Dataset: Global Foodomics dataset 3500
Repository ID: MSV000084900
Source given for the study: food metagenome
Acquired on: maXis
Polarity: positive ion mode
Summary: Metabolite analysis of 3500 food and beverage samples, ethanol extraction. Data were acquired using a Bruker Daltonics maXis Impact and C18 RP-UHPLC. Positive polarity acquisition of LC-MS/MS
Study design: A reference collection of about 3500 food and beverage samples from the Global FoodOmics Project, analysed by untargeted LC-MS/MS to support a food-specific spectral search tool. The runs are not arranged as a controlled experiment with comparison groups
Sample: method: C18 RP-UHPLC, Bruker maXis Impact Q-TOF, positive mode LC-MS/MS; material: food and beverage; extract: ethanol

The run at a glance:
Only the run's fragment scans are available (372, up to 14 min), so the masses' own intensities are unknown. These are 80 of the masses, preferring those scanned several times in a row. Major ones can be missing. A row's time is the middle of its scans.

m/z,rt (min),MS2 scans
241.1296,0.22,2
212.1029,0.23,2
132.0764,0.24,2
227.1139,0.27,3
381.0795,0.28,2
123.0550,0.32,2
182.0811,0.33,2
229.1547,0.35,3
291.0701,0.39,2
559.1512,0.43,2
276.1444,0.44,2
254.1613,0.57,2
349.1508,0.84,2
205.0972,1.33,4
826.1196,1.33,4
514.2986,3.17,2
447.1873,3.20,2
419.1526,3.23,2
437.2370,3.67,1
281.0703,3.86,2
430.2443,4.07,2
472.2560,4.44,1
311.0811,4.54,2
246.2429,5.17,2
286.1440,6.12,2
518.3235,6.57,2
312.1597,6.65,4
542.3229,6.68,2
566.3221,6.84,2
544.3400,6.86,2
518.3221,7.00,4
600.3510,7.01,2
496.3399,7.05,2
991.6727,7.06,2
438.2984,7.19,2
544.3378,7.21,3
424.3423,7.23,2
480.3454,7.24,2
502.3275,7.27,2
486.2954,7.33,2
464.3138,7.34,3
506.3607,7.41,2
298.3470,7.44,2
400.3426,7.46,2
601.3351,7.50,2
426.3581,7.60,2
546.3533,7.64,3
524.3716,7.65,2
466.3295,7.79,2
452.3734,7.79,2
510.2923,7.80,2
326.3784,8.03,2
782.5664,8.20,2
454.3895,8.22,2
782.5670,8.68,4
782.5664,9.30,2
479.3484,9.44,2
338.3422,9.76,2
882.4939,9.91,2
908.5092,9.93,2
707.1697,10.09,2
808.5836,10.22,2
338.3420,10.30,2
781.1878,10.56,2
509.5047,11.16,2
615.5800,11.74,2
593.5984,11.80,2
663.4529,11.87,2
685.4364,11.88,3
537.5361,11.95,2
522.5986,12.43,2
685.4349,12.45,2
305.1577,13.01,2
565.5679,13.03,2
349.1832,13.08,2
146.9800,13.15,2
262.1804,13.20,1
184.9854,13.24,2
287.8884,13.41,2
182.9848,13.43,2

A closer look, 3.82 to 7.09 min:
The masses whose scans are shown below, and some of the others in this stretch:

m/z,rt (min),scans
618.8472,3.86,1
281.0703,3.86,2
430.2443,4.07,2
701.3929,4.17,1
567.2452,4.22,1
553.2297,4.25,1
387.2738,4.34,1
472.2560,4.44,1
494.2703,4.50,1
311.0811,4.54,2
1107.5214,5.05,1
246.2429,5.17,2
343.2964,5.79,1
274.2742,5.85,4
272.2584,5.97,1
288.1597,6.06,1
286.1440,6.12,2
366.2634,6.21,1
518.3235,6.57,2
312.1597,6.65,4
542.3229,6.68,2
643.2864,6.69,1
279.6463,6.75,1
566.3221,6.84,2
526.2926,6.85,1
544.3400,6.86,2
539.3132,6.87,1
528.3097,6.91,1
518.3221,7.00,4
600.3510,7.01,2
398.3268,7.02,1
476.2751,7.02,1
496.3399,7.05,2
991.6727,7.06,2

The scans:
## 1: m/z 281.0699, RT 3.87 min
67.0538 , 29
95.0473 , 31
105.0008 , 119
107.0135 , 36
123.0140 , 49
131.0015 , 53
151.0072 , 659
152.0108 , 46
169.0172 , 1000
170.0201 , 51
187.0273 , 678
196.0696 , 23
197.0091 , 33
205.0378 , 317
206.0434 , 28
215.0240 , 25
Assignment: Probably not a sample metabolite as such: calcium adduct ion, CaC12H17O5+. Confidence 0.72.

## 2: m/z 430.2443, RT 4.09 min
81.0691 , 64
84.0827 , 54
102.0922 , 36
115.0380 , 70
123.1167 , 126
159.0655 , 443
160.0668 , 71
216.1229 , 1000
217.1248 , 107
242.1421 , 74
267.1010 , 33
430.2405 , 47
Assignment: [M+H]+ of C21H35NO8, probably COC(=O)CCC(=O)OCCN1C(C)(C)CC(OC(=O)CCC(=O)OC)CC1(C)C. Confidence 0.78. Likely class: Carboxylic acids and derivatives.
Candidates for C21H35NO8 [M+H]+, with the chance of each: 0.78 COC(=O)CCC(=O)OCCN1C(C)(C)CC(OC(=O)CCC(=O)OC)CC1(C)C | 0.22 other
Peak assignments: 430.2405 C21H36NO8+ precursor | 216.1229 C10H18NO4+ | 159.0655 C7H11O4+ | 123.1167 C9H15+ | 115.0380 C5H7O3+ | 81.0691 C6H9+

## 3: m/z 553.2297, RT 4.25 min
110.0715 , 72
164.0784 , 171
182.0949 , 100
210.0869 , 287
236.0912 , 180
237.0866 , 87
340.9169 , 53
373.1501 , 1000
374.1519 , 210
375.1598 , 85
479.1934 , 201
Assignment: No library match. Formula candidates: C28H33N4O8+, score 0.12. Small ions: 110.0715 C5H8N3+.

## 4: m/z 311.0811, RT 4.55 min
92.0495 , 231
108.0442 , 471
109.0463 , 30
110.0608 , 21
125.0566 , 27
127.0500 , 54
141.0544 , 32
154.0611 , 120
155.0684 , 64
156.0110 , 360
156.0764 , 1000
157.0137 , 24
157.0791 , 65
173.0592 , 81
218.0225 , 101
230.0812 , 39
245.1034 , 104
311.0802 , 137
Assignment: [M+H]+ of C12H14N4O4S, probably Sulfadimethoxine, COc1cc(NS(=O)(=O)c2ccc(N)cc2)nc(OC)n1. Confidence 0.79. Likely class: Benzene and substituted derivatives.
Candidates for C12H14N4O4S [M+H]+, with the chance of each: 0.79 Sulfadimethoxine, COc1cc(NS(=O)(=O)c2ccc(N)cc2)nc(OC)n1 | 0.09 sulphamoprine, COc1cc(OC)nc(NS(=O)(=O)c2ccc(N)cc2)n1 | 0.05 Sulfadoxine, COc1ncnc(NS(=O)(=O)c2ccc(N)cc2)c1OC | 0.07 other
Peak assignments: 311.0802 C12H15N4O4S+ precursor | 245.1034 C12H13N4O2+ loss of H2O2S | 218.0225 C6H8N3O4S+ loss of C6H7N | 156.0764 C6H10N3O2+ | 156.0110 C6H6NO2S+ | 154.0611 C6H8N3O2+ | 127.0500 C5H7N2O2+ | 108.0442 C6H6NO+ | 92.0495 C6H6N+

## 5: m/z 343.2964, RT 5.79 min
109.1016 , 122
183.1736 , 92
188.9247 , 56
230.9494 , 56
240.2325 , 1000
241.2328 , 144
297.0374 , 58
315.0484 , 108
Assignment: Composition C19H39N2O3+; not identified further. Confidence 1.00. Likely class: Carboxylic acids and derivatives.
Peak assignments: 240.2325 C15H30NO+ | 183.1736 C12H23O+ | 109.1016 C8H13+

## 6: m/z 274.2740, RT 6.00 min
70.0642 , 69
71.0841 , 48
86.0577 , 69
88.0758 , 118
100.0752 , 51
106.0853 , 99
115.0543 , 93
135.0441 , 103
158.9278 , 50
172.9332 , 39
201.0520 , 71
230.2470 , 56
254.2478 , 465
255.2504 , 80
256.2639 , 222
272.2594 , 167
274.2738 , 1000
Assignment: Composition C16H36NO2+; not identified further.

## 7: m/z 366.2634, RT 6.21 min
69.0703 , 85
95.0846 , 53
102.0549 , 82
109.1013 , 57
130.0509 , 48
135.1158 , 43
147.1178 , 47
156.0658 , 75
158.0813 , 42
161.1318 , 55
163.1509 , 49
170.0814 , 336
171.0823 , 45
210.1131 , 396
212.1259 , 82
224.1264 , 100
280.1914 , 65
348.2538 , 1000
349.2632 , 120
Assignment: Ion C21H36NO4+, likely [M+H]+ of C21H35NO4; structure open. Confidence 0.70.
Peak assignments: 348.2538 C21H34NO3+ loss of H2O | 210.1131 C11H16NO3+ | 170.0814 C8H12NO3+ | 161.1318 C12H17+ | 158.0813 C7H12NO3+ | 156.0658 C7H10NO3+ | 135.1158 C10H15+ | 109.1013 C8H13+ | 102.0549 C4H8NO2+ | 95.0846 C7H11+ | 69.0703 C5H9+

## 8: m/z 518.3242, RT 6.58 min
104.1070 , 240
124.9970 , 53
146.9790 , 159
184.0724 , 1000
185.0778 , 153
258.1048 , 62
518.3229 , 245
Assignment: Likely the lipid LPC 18:3 (C26H48NO7P, [M+H]+). Confidence 0.83.
Peak assignments: 518.3229 C26H49NO7P+ precursor | 184.0724 C5H15NO4P+ | 104.1070 C5H14NO+

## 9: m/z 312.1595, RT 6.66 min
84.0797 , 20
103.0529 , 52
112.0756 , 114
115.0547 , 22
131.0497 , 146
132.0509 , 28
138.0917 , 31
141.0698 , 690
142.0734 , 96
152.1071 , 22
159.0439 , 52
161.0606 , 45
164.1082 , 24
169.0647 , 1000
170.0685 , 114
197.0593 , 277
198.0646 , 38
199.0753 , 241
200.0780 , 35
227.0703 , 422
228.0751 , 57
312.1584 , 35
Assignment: [M+H]+ of C19H21NO3, probably Piperettine, O=C(C=CC=CC=Cc1ccc2c(c1)OCO2)N1CCCCC1. Confidence 0.71. Likely class: Benzodioxoles.
Candidates for C19H21NO3 [M+H]+, with the chance of each: 0.71 Piperettine, O=C(C=CC=CC=Cc1ccc2c(c1)OCO2)N1CCCCC1 | 0.29 other
Peak assignments: 312.1584 C19H22NO3+ precursor | 227.0703 C14H11O3+ loss of C5H11N | 199.0753 C13H11O2+ | 197.0593 C13H9O2+ | 169.0647 C12H9O+ | 159.0439 C10H7O2+ | 141.0698 C11H9+ | 131.0497 C9H7O+ | 112.0756 C6H10NO+

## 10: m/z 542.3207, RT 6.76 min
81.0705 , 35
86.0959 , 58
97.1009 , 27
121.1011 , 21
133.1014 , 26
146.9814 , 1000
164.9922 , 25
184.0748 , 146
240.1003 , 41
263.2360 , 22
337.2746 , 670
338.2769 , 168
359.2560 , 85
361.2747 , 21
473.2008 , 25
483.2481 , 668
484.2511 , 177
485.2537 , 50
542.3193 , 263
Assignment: Ion C26H50NNaO7P+, likely [M+Na]+ of C26H50NO7P; structure open. Confidence 0.95. Likely class: Glycerophospholipids.
Peak assignments: 542.3193 C26H50NNaO7P+ precursor | 483.2481 C23H41NaO7P+ loss of C3H9N | 359.2560 C21H36NaO3+ | 184.0748 C12H10NO+ | 146.9814 C2H5NaO4P+ | 86.0959 C5H12N+

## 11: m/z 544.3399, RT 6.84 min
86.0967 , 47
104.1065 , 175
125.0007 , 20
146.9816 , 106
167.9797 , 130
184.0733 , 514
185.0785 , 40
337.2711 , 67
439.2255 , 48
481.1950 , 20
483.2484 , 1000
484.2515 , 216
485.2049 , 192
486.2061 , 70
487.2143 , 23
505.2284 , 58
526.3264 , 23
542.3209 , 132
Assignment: Composition C28H51NO7P+; not identified further. This scan alone may not settle the call. Much of the strong signal is not assigned to this ion.

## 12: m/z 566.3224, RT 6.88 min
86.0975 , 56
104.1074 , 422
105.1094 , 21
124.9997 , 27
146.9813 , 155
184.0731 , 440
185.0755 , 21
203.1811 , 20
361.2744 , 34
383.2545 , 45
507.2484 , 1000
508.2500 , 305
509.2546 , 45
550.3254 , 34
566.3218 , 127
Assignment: Tentatively the lipid LPC 20:4 (C28H50NO7P, [M+Na]+). Confidence 0.57.
Peak assignments: 566.3218 C28H50NNaO7P+ precursor | 507.2484 C25H41NaO7P+ loss of C3H9N | 146.9813 C2H5NaO4P+ | 104.1074 C5H14NO+

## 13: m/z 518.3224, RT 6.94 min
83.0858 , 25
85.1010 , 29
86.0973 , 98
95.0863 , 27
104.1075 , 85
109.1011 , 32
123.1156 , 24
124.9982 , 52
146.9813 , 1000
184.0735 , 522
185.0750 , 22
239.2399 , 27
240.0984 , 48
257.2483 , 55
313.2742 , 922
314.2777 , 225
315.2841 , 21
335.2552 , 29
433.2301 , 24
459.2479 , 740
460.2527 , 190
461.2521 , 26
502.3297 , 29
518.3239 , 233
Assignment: Likely the lipid LPC 16:0 (C24H50NO7P, [M+Na]+). Confidence 0.70.
Peak assignments: 518.3239 C24H50NNaO7P+ precursor | 459.2479 C21H41NaO7P+ loss of C3H9N | 313.2742 C19H37O3+ | 146.9813 C2H5NaO4P+ | 104.1075 C5H14NO+

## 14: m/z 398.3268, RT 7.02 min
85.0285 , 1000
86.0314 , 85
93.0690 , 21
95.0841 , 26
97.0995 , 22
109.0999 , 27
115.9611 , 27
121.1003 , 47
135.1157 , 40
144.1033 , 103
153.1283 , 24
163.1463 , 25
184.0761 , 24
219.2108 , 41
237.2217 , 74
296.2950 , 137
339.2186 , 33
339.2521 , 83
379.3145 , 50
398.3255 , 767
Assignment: Composition C23H44NO4+; not identified further. Confidence 1.00. Likely class: Fatty Acyls.
Peak assignments: 398.3255 C23H44NO4+ precursor | 339.2521 C20H35O4+ loss of C3H9N | 296.2950 C19H38NO+ | 237.2217 C16H29O+ | 219.2108 C16H27+ | 135.1157 C10H15+ | 121.1003 C9H13+ | 85.0285 C4H5O2+

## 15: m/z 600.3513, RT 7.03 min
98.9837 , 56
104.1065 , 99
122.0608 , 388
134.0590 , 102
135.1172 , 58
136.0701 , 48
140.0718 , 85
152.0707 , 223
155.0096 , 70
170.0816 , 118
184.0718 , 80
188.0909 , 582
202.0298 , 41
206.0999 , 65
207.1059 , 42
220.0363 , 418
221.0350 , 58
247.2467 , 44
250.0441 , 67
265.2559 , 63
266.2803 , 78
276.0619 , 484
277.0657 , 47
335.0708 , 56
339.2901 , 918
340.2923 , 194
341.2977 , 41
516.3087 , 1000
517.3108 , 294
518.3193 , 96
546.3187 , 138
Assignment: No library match. No confident formula. Mass differences fit 3 H2O to 546.3187. Small ions: 152.0707 C8H10NO2+, 135.1172 C10H15+, 104.1065 C5H14NO+.

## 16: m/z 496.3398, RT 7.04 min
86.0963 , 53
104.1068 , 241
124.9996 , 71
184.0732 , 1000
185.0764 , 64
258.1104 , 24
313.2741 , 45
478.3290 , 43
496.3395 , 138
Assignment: Comes out with scan 13, and the two masses fit one molecule, C24H50NO7P, as [M+Na]+ there and [M+H]+ here. lysophosphatidylcholine; LPC 16:0; C24H50NO7P; [M+H]+. The spectrum gives chain length, not branching or attachment site.
Peak assignments: 496.3395 C24H51NO7P+ precursor | 478.3290 C24H49NO6P+ loss of H2O | 313.2741 C19H37O3+ | 184.0732 C5H15NO4P+ | 124.9996 C2H6O4P+ | 104.1068 C5H14NO+ | 86.0963 C5H12N+

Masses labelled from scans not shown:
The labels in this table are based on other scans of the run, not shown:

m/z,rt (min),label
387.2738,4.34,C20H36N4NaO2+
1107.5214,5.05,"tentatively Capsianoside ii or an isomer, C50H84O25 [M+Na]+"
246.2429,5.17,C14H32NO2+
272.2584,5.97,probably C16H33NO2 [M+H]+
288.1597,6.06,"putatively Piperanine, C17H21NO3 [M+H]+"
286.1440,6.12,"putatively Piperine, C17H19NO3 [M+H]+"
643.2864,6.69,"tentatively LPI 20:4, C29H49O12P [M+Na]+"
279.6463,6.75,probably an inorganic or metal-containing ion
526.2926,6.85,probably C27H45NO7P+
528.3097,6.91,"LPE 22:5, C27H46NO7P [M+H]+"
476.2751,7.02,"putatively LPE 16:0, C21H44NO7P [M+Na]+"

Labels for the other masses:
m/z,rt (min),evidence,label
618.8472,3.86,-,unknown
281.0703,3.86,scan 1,probably a calcium adduct ion
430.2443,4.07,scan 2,"likely COC(=O)CCC(=O)OCCN1C(C)(C)CC(OC(=O)CCC(=O)OC)CC1(C)C, C21H35NO8 [M+H]+, usually a lab contaminant"
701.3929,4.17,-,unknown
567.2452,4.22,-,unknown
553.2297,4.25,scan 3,unknown
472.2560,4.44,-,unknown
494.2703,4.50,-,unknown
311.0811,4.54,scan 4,"likely Sulfadimethoxine, C12H14N4O4S [M+H]+, often an added standard"
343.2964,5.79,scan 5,C19H39N2O3+
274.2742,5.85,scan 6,probably C16H36NO2+
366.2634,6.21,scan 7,probably C21H35NO4 [M+H]+
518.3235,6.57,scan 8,"likely LPC 18:3, C26H48NO7P [M+H]+"
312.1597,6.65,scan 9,"likely Piperettine, C19H21NO3 [M+H]+"
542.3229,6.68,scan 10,probably C26H50NO7P [M+Na]+
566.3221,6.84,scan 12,"tentatively LPC 20:4, C28H50NO7P [M+Na]+"
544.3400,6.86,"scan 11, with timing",probably [M+H]+ of the molecule that gives 566.3221 (tentatively LPC 20:4)
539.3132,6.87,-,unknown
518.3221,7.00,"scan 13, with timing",probably [M+Na]+ of the molecule that gives 496.3399 (LPC 16:0)
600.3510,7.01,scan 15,unknown
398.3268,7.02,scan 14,C23H44NO4+
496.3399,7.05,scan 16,"LPC 16:0, C24H50NO7P [M+H]+"
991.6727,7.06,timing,probably [2M+H]+ of the molecule that gives 496.3399 (LPC 16:0)

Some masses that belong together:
- At 6.84 min, 2 masses probably come from one molecule, tentatively LPC 20:4 (C28H50NO7P): 566.3221 [M+Na]+ and 544.3400 [M+H]+.
- At 7.05 min, 3 masses probably come from one molecule, LPC 16:0 (C24H50NO7P): 496.3399 [M+H]+, 518.3221 [M+Na]+ and 991.6727 [2M+H]+.